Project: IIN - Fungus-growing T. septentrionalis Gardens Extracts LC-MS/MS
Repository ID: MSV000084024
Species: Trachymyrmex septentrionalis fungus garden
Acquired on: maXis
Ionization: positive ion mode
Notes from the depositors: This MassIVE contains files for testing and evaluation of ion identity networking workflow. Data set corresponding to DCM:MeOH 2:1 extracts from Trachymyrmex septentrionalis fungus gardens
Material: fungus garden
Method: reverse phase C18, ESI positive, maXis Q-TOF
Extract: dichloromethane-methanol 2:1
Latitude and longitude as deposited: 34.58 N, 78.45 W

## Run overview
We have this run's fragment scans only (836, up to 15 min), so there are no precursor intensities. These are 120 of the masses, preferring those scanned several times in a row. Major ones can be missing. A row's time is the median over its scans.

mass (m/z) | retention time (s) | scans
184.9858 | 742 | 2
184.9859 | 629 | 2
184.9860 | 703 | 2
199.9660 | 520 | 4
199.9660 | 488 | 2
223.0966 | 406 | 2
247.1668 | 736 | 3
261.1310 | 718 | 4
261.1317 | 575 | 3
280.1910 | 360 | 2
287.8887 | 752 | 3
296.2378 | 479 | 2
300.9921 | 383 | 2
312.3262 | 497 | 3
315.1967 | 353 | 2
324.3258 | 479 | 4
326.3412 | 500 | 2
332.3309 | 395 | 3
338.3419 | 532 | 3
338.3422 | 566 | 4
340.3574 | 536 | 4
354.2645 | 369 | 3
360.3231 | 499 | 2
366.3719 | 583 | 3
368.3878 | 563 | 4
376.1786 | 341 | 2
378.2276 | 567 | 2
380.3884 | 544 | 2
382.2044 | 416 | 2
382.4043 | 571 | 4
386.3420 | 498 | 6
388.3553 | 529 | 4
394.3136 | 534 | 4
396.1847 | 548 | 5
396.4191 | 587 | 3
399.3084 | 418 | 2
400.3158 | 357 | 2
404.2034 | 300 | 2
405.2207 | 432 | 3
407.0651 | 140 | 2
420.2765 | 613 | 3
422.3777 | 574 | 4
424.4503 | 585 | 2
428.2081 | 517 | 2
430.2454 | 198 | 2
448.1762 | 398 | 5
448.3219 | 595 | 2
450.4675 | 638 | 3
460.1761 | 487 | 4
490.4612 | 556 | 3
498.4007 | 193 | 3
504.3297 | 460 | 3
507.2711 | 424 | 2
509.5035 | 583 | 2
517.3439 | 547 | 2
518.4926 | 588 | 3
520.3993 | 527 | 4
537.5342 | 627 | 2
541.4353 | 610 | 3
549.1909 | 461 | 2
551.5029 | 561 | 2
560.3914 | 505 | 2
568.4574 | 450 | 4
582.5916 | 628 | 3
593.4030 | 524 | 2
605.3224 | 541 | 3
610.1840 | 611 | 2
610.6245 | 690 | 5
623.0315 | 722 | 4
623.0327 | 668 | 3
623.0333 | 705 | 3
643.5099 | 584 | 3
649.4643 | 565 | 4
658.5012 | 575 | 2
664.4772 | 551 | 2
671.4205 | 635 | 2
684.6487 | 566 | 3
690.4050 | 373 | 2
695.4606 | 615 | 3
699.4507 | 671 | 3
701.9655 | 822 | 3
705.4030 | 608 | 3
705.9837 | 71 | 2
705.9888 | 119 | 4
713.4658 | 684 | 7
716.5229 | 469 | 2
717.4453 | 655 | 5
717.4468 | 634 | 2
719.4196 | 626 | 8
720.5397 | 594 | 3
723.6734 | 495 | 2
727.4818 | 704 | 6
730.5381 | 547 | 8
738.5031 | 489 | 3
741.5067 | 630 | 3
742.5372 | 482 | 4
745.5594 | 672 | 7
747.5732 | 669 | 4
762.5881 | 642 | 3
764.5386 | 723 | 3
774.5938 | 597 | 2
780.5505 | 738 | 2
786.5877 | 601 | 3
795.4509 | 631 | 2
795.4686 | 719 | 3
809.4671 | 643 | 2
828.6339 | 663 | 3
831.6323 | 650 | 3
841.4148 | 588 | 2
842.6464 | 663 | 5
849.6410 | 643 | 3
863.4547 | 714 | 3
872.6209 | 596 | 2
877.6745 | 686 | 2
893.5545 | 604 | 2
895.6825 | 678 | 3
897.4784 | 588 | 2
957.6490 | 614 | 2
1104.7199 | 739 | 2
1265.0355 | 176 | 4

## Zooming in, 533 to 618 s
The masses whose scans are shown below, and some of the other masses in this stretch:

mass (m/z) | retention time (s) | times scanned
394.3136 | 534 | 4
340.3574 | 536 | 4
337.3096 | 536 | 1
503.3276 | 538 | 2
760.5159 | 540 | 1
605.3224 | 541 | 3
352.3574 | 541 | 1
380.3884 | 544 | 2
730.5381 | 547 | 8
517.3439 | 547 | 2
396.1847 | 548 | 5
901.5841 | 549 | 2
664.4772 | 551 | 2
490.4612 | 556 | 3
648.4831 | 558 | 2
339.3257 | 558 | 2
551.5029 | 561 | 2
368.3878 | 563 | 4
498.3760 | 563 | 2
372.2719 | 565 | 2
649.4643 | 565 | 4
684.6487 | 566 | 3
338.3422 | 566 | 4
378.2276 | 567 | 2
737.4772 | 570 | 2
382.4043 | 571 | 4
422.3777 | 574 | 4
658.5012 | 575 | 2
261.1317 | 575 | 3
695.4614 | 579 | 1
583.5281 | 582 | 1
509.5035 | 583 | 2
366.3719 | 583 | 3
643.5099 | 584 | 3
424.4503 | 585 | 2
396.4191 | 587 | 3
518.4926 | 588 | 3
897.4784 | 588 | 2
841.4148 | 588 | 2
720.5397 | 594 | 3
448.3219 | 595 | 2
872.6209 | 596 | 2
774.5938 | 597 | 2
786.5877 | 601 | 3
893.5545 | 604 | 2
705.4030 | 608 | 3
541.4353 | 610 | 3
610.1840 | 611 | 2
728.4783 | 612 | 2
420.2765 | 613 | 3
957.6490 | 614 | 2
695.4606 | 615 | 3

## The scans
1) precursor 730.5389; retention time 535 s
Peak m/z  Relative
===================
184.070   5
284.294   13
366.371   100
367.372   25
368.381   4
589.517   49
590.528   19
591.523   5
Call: Ion formula C40H77NO8P+; adduct and structure open.

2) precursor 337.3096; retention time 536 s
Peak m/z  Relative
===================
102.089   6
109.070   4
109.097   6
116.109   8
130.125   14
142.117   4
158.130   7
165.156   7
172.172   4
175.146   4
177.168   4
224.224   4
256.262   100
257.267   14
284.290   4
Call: Best ion formula, uncertain: C22H41O2+. The call may need more than this one scan. Some main peaks are unassigned, so the spectrum may be mixed.

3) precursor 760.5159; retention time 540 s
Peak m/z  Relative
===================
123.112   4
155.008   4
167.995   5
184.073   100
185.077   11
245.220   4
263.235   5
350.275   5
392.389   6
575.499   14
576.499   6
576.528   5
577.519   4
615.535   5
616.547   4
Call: Likely the lipid PS 34:2 (C40H74NO10P, [M+H]+).

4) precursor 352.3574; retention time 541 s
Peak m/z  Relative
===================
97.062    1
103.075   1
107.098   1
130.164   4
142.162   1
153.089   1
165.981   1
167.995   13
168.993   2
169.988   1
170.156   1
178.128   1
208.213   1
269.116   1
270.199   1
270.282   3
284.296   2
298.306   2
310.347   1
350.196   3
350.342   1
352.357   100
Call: Mass differences fit C5H8 to 284.296.

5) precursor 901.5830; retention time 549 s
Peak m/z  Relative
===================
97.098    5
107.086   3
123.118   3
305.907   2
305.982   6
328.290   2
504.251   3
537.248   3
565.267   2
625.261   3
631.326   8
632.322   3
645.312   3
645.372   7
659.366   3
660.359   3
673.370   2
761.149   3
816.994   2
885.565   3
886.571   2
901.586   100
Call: Low-mass fragments fit 123.118 C9H15+, 107.086 C8H11+.

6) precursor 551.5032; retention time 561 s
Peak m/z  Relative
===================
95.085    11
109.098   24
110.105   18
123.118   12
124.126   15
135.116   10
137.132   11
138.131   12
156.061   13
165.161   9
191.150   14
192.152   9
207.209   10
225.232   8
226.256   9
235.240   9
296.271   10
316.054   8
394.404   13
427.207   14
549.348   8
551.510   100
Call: Low-mass fragments fit 135.116 C10H15+, 123.118 C9H15+, 95.085 C7H11+.

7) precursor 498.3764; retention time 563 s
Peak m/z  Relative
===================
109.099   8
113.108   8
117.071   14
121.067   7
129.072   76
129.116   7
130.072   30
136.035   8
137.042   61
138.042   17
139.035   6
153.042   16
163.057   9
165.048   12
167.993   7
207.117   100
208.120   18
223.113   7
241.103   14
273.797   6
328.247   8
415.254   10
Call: Low-mass fragments fit 117.071 C9H9+, 113.108 C6H13N2+.

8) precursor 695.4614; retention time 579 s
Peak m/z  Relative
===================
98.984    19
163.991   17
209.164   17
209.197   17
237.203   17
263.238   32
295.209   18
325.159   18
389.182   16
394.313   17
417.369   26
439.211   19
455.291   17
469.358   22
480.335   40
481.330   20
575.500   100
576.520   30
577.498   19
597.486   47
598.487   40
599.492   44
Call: Likely formula C37H69O8P ([M+Na]+, ion C37H69NaO8P+).

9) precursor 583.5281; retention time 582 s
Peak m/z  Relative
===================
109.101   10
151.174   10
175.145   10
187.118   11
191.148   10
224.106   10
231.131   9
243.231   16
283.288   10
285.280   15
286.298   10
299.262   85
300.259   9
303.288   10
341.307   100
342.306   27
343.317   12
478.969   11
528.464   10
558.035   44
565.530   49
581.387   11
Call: Best ion formula, uncertain: C36H71O5+.

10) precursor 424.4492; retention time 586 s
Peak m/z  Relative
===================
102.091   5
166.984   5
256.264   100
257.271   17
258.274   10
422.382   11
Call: Likely formula C28H57NO ([M+H]+, ion C28H58NO+).
Ranked candidates for C28H57NO [M+H]+: N-dodecylhexadecanamide, CCCCCCCCCCCCCCCC(=O)NCCCCCCCCCCCC 0.20; none of these 0.80

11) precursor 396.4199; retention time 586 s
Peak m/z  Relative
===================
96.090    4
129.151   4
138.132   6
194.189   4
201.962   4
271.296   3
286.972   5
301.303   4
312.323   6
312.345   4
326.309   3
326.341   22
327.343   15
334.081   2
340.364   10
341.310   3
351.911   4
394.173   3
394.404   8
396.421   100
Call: Best ion formula, uncertain: C26H54NO+.

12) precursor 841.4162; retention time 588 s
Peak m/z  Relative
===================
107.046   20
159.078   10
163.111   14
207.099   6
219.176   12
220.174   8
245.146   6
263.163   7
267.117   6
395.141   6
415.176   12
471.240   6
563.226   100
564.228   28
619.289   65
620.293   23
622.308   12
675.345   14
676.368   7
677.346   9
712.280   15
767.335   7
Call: Best ion formula, uncertain: C49H61O12+.
Ranked candidates for C49H60O12 [M+H]+: CC(C)(C)c1cc(CCC(=O)OCC(COC(=O)CCc2ccc(O)cc2)(COC(=O)CCc2ccc(O)cc2)COC(=O)CCc2ccc(O)cc2)cc(C(C)(C)C)c1O 0.19; none of these 0.81

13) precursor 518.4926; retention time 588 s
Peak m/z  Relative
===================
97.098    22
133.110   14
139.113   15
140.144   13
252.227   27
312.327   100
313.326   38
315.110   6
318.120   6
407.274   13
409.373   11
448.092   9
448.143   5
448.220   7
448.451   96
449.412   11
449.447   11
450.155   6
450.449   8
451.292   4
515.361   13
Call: Best ion formula, uncertain: C34H64NO2+. A better scan would help confirm this.

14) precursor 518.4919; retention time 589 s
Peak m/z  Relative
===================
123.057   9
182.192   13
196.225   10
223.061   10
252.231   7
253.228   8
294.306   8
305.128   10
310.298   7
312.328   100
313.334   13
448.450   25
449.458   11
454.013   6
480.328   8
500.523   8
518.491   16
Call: Best ion formula, uncertain: C34H64NO2+. A better scan would help confirm this.

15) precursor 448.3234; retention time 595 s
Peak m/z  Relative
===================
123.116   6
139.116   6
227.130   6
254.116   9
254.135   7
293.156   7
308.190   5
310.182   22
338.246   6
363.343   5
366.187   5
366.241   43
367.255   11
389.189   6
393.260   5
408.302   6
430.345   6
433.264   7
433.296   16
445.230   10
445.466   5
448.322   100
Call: Ranked ion formulas (unconfirmed): C30H42NO2+, score 0.12. Low-mass fragments fit 123.116 C9H15+.

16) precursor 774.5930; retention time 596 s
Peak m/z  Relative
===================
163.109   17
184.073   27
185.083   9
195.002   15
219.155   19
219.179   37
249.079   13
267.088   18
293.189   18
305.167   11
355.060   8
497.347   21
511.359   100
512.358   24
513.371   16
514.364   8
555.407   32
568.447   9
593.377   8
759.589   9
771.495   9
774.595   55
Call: Best ion formula, uncertain: C39H84NO13+. The call may need more than this one scan.

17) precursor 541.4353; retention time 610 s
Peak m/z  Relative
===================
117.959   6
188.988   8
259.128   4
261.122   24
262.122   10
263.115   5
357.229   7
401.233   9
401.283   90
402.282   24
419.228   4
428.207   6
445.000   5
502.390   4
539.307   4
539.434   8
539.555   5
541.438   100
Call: Best ion formula, uncertain: C30H63NaO4P+. Another ion of the same compound would help confirm this.

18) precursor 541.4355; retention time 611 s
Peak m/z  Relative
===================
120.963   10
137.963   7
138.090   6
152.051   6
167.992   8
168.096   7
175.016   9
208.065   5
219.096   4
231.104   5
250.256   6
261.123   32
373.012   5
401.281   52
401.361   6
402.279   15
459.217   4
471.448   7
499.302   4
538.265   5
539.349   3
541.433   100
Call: Best ion formula, uncertain: C30H63NaO4P+. Another ion of the same compound would help confirm this.

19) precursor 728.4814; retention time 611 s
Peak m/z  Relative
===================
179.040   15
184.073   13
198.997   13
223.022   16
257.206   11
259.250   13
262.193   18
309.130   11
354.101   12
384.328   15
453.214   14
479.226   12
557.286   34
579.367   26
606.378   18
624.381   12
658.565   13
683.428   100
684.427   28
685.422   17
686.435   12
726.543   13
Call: Mass differences fit C3H6 to 686.435, C2H7N to 683.428.

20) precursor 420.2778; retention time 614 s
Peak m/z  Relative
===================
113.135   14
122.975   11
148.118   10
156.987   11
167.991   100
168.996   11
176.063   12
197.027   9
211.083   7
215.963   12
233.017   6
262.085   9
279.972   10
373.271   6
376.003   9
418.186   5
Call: Ranked ion formulas (unconfirmed): C21H42NO5S+, score 0.12.

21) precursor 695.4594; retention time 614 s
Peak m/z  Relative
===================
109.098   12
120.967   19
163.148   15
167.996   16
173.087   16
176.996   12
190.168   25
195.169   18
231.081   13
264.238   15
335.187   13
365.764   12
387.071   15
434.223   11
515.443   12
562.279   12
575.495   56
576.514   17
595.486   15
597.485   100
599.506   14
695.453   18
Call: A weak lead: PA 34:2, C37H69O8P, [M+Na]+.

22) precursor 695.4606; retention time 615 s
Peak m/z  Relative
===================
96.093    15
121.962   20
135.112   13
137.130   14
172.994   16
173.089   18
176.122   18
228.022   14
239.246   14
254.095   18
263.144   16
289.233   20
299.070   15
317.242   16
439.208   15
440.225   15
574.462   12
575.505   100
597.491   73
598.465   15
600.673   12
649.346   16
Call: Likely the lipid PA 34:2 (C37H69O8P, [M+Na]+).

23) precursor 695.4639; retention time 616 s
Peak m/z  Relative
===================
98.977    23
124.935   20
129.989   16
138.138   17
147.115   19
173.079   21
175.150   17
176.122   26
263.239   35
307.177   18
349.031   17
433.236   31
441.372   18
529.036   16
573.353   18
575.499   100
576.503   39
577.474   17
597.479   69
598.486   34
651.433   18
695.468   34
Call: Likely the lipid PA 34:2 (C37H69O8P, [M+Na]+). A better scan would help confirm this.

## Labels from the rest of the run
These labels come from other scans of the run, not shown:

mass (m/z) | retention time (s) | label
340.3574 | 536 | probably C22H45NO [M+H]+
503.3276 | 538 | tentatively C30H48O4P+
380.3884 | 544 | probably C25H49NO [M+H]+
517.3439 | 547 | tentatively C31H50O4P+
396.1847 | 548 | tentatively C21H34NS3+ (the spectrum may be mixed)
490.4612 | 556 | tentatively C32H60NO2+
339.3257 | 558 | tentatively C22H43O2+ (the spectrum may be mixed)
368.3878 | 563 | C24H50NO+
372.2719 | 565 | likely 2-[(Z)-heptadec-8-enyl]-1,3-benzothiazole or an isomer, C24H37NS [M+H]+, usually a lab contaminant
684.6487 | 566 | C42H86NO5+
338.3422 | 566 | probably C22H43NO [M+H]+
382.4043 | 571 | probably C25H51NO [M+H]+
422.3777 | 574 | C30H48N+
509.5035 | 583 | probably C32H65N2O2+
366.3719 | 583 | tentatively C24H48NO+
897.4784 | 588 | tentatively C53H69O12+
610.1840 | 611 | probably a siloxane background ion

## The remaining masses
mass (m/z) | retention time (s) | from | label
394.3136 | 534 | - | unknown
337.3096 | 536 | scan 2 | tentatively C22H41O2+ (the spectrum may be mixed)
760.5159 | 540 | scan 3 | likely PS 34:2, C40H74NO10P [M+H]+
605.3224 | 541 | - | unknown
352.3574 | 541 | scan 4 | unknown
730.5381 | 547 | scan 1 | C40H77NO8P+
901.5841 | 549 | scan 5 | unknown
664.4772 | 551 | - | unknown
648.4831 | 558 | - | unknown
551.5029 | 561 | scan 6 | unknown
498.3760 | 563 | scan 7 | unknown
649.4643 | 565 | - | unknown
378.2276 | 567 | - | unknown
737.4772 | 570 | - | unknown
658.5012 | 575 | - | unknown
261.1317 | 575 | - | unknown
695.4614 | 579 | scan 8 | probably C37H69O8P [M+Na]+
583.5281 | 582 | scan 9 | tentatively C36H71O5+
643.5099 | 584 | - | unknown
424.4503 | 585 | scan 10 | probably C28H57NO [M+H]+
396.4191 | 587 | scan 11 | tentatively C26H54NO+
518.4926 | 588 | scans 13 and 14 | tentatively C34H64NO2+
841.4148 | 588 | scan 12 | tentatively C49H61O12+
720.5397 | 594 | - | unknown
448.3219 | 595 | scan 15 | unknown
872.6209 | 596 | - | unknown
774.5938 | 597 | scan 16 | tentatively C39H84NO13+
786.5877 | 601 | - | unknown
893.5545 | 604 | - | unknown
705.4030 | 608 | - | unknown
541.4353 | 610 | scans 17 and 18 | tentatively C30H63NaO4P+
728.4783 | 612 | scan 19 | unknown
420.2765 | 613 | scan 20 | unknown
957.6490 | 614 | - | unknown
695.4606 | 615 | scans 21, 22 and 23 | likely PA 34:2, C37H69O8P [M+Na]+